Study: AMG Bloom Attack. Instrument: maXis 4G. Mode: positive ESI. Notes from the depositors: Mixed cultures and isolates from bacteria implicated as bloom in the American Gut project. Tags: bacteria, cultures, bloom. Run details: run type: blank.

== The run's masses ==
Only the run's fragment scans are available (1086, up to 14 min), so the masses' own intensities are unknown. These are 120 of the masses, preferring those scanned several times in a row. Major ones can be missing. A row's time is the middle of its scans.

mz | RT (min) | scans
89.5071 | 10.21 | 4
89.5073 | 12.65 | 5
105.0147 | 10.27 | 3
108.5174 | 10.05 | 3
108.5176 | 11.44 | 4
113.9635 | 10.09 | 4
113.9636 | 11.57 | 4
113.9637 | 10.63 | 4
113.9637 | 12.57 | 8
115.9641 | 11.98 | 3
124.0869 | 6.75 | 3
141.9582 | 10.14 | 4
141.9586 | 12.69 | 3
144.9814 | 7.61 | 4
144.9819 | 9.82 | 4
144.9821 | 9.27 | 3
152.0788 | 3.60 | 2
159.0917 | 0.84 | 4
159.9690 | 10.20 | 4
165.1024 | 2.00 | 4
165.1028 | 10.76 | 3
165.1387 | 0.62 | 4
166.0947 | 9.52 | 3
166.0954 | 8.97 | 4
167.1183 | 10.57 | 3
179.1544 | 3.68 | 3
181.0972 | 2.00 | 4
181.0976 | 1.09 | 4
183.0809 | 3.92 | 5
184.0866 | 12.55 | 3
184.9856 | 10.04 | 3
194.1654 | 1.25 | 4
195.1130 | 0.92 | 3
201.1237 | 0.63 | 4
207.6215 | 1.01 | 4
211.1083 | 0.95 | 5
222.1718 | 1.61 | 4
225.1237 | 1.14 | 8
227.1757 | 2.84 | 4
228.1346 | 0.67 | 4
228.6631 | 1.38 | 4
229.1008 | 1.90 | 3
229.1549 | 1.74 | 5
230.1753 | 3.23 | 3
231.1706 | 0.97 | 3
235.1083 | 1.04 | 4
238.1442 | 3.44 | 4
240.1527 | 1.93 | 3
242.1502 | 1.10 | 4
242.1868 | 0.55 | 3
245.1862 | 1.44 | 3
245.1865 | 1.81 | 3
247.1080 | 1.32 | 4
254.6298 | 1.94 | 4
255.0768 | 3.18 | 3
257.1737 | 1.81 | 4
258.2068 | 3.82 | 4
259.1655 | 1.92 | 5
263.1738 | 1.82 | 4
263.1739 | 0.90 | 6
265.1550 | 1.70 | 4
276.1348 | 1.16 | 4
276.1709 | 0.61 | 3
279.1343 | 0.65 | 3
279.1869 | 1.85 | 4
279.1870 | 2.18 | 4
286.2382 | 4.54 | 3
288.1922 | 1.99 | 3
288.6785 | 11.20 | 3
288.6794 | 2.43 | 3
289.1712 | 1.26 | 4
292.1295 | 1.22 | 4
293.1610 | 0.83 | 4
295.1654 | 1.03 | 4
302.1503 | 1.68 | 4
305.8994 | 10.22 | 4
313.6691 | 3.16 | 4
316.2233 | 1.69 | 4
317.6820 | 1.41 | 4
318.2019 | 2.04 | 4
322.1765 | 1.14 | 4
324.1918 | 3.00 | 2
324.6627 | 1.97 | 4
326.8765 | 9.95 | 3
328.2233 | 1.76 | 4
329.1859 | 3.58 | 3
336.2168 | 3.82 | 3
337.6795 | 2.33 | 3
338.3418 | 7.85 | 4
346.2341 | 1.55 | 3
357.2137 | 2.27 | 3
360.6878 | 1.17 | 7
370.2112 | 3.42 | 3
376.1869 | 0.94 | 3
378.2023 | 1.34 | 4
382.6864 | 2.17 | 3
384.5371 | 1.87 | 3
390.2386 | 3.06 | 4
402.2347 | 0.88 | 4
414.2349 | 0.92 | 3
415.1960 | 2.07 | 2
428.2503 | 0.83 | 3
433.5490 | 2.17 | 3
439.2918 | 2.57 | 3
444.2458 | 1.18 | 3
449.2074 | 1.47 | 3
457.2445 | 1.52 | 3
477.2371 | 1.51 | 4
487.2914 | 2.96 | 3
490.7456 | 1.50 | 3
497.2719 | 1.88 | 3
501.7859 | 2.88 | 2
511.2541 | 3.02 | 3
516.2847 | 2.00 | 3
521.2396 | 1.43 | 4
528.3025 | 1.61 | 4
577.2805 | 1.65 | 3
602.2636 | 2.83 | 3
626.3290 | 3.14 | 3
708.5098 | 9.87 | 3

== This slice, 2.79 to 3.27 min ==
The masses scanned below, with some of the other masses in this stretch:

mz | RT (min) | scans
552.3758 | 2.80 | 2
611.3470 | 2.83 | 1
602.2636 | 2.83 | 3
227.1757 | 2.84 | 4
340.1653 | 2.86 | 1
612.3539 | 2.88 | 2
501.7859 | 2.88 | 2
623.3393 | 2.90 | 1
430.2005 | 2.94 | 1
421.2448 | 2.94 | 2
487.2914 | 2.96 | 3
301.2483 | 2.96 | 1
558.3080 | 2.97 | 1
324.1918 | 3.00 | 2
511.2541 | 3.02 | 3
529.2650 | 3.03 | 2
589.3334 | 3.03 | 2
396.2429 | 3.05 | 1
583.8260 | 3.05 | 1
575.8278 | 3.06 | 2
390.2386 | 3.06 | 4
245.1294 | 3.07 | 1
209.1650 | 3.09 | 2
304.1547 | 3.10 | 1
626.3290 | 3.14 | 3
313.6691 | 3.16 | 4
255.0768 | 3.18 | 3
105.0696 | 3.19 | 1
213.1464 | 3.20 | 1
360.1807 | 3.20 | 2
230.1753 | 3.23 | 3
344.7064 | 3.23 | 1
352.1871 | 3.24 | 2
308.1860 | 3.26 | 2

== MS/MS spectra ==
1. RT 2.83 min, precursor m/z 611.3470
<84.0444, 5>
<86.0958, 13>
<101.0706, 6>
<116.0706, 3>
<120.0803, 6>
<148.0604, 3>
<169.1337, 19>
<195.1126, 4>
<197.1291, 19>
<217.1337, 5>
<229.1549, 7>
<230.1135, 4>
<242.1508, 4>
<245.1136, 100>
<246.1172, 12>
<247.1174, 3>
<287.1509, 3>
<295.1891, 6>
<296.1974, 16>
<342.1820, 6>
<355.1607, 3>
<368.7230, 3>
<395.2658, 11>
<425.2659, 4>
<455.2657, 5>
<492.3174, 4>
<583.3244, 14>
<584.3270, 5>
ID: By mass alone: 169.1337 C9H17N2O+, 120.0803 C8H10N+, 101.0706 C4H9N2O+, 86.0958 C5H12N+, 84.0444 C4H6NO+. No confident formula. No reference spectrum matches.

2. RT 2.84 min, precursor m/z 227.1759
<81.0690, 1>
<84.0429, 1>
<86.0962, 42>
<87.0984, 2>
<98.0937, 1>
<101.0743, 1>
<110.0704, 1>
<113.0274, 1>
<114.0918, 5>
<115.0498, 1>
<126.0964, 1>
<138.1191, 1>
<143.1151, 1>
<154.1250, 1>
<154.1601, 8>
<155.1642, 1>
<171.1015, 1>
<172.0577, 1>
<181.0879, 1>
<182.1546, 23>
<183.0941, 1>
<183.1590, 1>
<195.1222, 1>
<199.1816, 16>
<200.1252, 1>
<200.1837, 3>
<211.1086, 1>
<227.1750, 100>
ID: Likely formula C12H22N2O2 ([M+H]+, ion C12H23N2O2+). A better scan would help confirm this.
Peaks: 227.1750 C12H23N2O2+ (precursor) | 182.1546 C11H20NO+ (CH3NO lost) | 114.0918 C6H12NO+ | 86.0962 C5H12N+
Structure candidates for C12H22N2O2 [M+H]+, most likely first: Cyclo(L-leucyl-leucyl), CC(C)CC1NC(=O)C(CC(C)C)NC1=O: 0.30 | Cyclo-(Leu-Ile), CCC(C)C1N=C(O)C(CC(C)C)N=C1O: 0.09 | cyclo(L-isoleucyl-isoleucyl), CCC(C)C1NC(=O)C(C(C)CC)NC1=O: 0.05 | none of these: 0.56

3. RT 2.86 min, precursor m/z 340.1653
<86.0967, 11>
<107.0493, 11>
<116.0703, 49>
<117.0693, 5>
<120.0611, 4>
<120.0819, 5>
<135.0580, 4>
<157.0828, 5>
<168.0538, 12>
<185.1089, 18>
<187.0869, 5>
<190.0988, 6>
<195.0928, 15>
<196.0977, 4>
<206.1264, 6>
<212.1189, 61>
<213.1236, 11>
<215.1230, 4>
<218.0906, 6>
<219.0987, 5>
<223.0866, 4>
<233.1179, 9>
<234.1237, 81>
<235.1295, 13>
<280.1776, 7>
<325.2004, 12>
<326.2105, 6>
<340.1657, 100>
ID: Likely formula C19H21N3O3 ([M+H]+, ion C19H22N3O3+). A better scan would help confirm this.
Peaks: 340.1657 C19H22N3O3+ (precursor) | 234.1237 C12H16N3O2+ | 233.1179 C14H17O3+ | 223.0866 C14H11N2O+ | 212.1189 C13H14N3+ | 187.0869 C11H11N2O+ | 117.0693 C9H9+ | 116.0703 C5H10NO2+ | 107.0493 C7H7O+ | 86.0967 C5H12N+

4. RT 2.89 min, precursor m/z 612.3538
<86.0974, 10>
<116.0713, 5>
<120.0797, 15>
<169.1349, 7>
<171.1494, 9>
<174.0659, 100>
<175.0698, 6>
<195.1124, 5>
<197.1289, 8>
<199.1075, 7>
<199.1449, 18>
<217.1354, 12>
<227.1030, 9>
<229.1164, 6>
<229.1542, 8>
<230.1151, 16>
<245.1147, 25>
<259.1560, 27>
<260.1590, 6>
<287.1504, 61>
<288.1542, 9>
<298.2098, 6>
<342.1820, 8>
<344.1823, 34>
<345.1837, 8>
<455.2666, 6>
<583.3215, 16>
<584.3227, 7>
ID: By mass alone: 171.1494 C9H19N2O+, 116.0713 C5H10NO2+. No confident formula. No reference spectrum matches.

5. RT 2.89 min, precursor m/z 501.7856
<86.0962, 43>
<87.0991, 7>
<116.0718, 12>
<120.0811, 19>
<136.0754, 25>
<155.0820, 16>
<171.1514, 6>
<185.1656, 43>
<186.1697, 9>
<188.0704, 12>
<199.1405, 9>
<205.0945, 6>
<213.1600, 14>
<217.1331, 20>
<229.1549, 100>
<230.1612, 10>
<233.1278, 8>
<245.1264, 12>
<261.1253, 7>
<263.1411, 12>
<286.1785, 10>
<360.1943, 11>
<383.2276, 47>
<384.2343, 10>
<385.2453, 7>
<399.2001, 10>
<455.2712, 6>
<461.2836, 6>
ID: By mass alone: 120.0811 C8H10N+, 86.0962 C5H12N+. No confident formula. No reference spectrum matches.

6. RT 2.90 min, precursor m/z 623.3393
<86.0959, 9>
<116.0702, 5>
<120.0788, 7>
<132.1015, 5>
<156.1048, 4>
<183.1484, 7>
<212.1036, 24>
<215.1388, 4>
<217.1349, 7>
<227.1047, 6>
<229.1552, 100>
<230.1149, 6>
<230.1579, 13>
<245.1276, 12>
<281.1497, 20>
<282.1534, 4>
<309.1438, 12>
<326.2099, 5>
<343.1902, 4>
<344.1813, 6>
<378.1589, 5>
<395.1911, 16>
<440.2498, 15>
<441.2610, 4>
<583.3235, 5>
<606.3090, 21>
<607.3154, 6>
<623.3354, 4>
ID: Likely formula C29H46N6O9 ([M+H]+, ion C29H47N6O9+).
Peaks: 623.3354 C29H47N6O9+ (precursor) | 440.2498 C20H34N5O6+ | 395.1911 C18H27N4O6+ | 344.1813 C15H26N3O6+ | 343.1902 C21H27O4+ | 309.1438 C15H21N2O5+ | 245.1276 C14H17N2O2+ | 229.1552 C11H21N2O3+ | 212.1036 C9H14N3O3+ | 183.1484 C10H19N2O+ | 132.1015 C6H14NO2+ | 116.0702 C5H10NO2+ | 86.0959 C5H12N+

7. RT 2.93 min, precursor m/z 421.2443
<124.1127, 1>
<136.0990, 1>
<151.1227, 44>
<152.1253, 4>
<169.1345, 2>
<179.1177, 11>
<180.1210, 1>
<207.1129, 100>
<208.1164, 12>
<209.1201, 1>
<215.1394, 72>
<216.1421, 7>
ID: Likely formula C21H32N4O5 ([M+H]+, ion C21H33N4O5+). Class: Carboxylic acids and derivatives.
Peaks: 215.1394 C10H19N2O3+ | 207.1129 C11H15N2O2+ | 179.1177 C10H15N2O+ | 151.1227 C9H15N2+

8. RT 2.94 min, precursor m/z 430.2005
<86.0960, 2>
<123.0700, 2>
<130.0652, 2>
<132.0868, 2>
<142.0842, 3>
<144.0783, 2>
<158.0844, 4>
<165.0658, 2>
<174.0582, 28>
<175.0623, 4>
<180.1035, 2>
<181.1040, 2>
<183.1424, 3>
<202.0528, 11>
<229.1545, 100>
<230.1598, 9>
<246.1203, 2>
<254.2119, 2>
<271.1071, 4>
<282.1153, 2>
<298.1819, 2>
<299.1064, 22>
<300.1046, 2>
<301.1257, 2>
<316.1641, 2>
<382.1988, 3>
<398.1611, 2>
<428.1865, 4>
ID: Likely formula C19H31N3O6S ([M+H]+, ion C19H32N3O6S+). Class: Carboxylic acids and derivatives.
Peaks: 299.1064 C13H19N2O4S+ | 229.1545 C11H21N2O3+ | 202.0528 C8H12NO3S+ | 174.0582 C7H12NO2S+

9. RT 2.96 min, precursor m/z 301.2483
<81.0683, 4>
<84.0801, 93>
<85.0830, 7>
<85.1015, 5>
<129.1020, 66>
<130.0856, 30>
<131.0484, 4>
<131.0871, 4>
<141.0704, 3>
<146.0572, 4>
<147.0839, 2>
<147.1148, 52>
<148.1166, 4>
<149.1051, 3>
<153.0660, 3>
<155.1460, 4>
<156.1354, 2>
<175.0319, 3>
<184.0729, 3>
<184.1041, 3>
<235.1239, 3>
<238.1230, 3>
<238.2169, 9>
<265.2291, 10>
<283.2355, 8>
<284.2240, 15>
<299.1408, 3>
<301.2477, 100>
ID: [M+H]+ of C16H32N2O3; best candidate, uncertain: Lys-C10:0, CCCCCCCCCC(=O)NC(CCCCN)C(=O)O.
Peaks: 301.2477 C16H33N2O3+ (precursor) | 238.2169 C15H28NO+ (CH5NO2 lost) | 131.0484 C9H7O+ | 130.0856 C6H12NO2+ | 129.1020 C6H13N2O+ | 85.1015 C6H13+ | 84.0801 C5H10N+
Structure candidates for C16H32N2O3 [M+H]+, most likely first: Lys-C10:0, CCCCCCCCCC(=O)NC(CCCCN)C(=O)O: 0.63 | none of these: 0.37

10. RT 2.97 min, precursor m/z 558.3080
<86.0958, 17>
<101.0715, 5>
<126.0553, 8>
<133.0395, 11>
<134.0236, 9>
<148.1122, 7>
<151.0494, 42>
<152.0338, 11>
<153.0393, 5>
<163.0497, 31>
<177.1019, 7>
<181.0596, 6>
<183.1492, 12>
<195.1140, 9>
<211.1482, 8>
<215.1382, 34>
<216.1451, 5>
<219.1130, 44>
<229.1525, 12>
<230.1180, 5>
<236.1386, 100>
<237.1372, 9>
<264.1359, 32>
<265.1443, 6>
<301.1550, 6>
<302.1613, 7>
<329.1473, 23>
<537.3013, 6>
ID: By mass alone: 148.1122 C10H14N+, 126.0553 C6H8NO2+, 86.0958 C5H12N+. No confident formula. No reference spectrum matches.

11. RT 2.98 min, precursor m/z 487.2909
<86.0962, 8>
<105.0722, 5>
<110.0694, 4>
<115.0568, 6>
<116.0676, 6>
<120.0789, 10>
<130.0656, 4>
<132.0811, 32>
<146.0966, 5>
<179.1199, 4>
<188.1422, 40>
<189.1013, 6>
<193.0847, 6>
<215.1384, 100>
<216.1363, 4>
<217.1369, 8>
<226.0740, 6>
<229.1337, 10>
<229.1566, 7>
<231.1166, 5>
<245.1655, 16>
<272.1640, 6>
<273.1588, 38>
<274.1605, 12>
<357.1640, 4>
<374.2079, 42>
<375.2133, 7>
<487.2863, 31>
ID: Likely formula C26H38N4O5 ([M+H]+, ion C26H39N4O5+).
Peaks: 487.2863 C26H39N4O5+ (precursor) | 374.2079 C20H28N3O4+ | 273.1588 C16H21N2O2+ | 272.1640 C17H22NO2+ | 245.1655 C15H21N2O+ | 231.1166 C18H15+ | 229.1337 C14H17N2O+ | 215.1384 C10H19N2O3+ | 189.1013 C11H13N2O+ | 146.0966 C10H12N+ | 132.0811 C9H10N+ | 130.0656 C9H8N+ | 86.0962 C5H12N+

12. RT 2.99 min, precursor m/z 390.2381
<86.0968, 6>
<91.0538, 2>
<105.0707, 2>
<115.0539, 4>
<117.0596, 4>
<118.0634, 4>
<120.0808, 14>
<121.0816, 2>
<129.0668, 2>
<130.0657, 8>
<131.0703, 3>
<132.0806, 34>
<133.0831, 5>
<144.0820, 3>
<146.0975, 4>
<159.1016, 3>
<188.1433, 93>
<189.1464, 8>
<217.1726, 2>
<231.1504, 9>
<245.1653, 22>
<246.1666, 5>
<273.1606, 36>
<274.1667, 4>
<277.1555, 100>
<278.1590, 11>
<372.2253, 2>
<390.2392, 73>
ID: Ion formula probably C21H32N3O4+.
Peaks: 390.2392 C21H32N3O4+ (precursor) | 277.1555 C15H21N2O3+ | 273.1606 C16H21N2O2+ | 245.1653 C15H21N2O+ | 188.1433 C13H18N+ | 132.0806 C9H10N+ | 130.0657 C9H8N+ | 120.0808 C8H10N+ | 86.0968 C5H12N+

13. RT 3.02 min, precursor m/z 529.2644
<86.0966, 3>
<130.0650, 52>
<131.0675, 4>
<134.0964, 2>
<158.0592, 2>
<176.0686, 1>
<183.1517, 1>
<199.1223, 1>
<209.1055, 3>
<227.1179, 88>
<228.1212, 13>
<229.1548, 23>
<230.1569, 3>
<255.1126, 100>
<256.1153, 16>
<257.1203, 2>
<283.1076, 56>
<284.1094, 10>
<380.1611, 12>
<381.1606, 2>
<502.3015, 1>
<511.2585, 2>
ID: Ion formula probably C27H37N4O7+. This ion alone may not settle the call.
Peaks: 380.1611 C21H22N3O4+ | 283.1076 C16H15N2O3+ | 255.1126 C15H15N2O2+ | 229.1548 C11H21N2O3+ | 227.1179 C14H15N2O+ | 130.0650 C9H8N+

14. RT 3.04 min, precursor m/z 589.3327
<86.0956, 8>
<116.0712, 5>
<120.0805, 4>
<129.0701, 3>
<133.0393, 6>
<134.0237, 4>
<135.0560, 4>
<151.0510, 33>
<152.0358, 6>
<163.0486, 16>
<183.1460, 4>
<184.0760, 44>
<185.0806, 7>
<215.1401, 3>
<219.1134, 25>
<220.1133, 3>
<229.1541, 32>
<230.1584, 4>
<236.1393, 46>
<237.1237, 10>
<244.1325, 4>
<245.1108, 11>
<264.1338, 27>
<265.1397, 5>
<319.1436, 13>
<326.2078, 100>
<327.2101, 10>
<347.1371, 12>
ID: By mass alone: 116.0712 C5H10NO2+, 86.0956 C5H12N+. No confident formula. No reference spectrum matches.

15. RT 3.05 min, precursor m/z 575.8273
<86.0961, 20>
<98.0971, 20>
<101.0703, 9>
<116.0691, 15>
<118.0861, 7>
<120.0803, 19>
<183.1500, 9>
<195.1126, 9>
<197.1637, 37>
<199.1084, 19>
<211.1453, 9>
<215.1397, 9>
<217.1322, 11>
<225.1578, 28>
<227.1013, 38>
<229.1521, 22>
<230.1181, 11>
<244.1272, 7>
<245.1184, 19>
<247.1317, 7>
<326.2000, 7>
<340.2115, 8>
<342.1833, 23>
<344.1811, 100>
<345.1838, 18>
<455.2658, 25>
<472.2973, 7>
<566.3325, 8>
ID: By mass alone: 120.0803 C8H10N+, 118.0861 C5H12NO2+, 101.0703 C4H9N2O+, 98.0971 C6H12N+, 86.0961 C5H12N+. No confident formula. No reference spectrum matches.

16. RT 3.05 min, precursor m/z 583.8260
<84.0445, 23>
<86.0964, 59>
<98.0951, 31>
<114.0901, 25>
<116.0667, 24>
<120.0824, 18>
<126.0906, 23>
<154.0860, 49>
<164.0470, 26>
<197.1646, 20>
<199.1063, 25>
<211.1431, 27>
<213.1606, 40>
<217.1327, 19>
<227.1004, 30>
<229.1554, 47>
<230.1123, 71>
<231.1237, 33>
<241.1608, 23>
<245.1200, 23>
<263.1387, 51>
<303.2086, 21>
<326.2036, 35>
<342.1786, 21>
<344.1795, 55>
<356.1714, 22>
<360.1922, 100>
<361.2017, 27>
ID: By mass alone: 154.0860 C8H12NO2+, 86.0964 C5H12N+, 84.0445 C4H6NO+. No confident formula. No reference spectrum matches.

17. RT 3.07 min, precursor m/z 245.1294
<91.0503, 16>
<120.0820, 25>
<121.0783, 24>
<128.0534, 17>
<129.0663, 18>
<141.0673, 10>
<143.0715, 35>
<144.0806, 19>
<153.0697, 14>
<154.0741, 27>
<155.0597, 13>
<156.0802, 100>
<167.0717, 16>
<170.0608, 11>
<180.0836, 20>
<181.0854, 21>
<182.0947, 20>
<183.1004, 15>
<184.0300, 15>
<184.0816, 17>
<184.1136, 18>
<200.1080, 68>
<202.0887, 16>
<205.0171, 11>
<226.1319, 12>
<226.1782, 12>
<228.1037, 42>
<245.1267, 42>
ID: Ion formula probably C14H17N2O2+.

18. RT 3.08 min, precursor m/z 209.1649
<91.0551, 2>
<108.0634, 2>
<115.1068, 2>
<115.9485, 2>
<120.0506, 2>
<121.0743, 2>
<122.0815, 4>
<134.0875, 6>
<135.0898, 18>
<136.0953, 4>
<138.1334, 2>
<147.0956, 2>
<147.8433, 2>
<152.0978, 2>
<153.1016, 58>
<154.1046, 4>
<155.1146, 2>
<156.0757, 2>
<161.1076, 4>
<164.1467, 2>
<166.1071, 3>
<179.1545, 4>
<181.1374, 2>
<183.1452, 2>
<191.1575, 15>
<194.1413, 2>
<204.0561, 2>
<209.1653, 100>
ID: Likely formula C12H20N2O ([M+H]+, ion C12H21N2O+). A better scan would help confirm this.
Peaks: 209.1653 C12H21N2O+ (precursor) | 179.1545 C11H19N2+ (CH2O lost) | 161.1076 C10H13N2+ | 153.1016 C8H13N2O+ (C4H8 lost)

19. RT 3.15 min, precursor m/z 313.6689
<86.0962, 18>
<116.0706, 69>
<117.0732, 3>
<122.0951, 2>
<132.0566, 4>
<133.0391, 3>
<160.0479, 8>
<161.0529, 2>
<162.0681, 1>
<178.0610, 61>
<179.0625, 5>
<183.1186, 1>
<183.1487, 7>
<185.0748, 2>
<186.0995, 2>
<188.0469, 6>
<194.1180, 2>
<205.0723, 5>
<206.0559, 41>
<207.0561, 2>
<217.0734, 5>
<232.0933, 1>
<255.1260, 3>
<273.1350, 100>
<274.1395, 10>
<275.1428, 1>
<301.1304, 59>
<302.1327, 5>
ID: By mass alone: 86.0962 C5H12N+. No confident formula. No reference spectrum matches.

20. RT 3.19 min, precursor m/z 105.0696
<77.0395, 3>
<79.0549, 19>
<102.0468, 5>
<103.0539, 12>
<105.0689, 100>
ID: The ion is C8H9+.

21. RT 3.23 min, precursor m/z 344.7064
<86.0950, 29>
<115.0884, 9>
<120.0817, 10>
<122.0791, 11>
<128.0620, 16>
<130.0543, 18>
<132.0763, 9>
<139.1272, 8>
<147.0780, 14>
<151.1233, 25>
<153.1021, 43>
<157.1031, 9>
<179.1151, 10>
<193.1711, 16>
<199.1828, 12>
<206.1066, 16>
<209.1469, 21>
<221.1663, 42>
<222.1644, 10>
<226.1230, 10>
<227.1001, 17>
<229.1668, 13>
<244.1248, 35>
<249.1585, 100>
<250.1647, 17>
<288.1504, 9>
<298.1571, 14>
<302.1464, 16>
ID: No confident formula. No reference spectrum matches.

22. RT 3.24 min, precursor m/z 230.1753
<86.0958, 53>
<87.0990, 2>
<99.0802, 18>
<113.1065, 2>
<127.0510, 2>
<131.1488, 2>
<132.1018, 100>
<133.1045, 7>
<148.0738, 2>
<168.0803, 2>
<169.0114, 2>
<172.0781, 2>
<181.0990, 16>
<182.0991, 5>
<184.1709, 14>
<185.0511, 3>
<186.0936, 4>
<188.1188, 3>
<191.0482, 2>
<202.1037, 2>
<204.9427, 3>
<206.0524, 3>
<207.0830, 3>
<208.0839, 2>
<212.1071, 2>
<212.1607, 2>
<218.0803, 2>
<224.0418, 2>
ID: Likely formula C12H23NO3 ([M+H]+, ion C12H24NO3+). Class: Carboxylic acids and derivatives. A better scan would help confirm this.
Peaks: 132.1018 C6H14NO2+ (C6H10O lost) | 99.0802 C6H11O+ | 86.0958 C5H12N+

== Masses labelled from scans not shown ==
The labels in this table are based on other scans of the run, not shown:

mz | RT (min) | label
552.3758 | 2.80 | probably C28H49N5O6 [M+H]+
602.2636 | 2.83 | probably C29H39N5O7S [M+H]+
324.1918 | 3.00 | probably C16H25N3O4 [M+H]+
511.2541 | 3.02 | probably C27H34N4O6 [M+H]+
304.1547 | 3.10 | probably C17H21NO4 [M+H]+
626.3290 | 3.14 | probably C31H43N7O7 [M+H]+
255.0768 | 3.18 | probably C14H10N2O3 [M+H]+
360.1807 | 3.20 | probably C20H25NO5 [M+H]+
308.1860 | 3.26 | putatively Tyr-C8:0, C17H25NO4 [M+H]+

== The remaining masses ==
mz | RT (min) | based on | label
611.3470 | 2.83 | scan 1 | unassigned
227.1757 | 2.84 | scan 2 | probably C12H22N2O2 [M+H]+
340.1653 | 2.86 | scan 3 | probably C19H21N3O3 [M+H]+
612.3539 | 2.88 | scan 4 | unassigned
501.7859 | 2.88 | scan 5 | unassigned
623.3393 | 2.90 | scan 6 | probably C29H46N6O9 [M+H]+
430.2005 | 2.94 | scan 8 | probably C19H31N3O6S [M+H]+
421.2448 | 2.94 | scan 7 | probably C21H32N4O5 [M+H]+
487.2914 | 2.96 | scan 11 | probably C26H38N4O5 [M+H]+
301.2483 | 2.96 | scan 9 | tentatively Lys-C10:0, C16H32N2O3 [M+H]+
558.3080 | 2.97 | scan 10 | unassigned
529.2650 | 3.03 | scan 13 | tentatively C27H37N4O7+
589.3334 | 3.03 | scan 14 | unassigned
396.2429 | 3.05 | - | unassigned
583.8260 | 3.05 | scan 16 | unassigned
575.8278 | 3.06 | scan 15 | unassigned
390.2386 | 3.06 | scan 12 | tentatively C21H32N3O4+
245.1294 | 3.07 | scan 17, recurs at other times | tentatively C14H17N2O2+ (perhaps background, or a peak's tail)
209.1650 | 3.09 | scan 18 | probably C12H20N2O [M+H]+
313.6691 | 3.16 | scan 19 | unassigned
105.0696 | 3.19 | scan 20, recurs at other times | probably C8H9+ (perhaps background, or a peak's tail)
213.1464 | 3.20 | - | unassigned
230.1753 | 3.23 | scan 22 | probably C12H23NO3 [M+H]+
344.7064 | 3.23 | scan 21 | unassigned
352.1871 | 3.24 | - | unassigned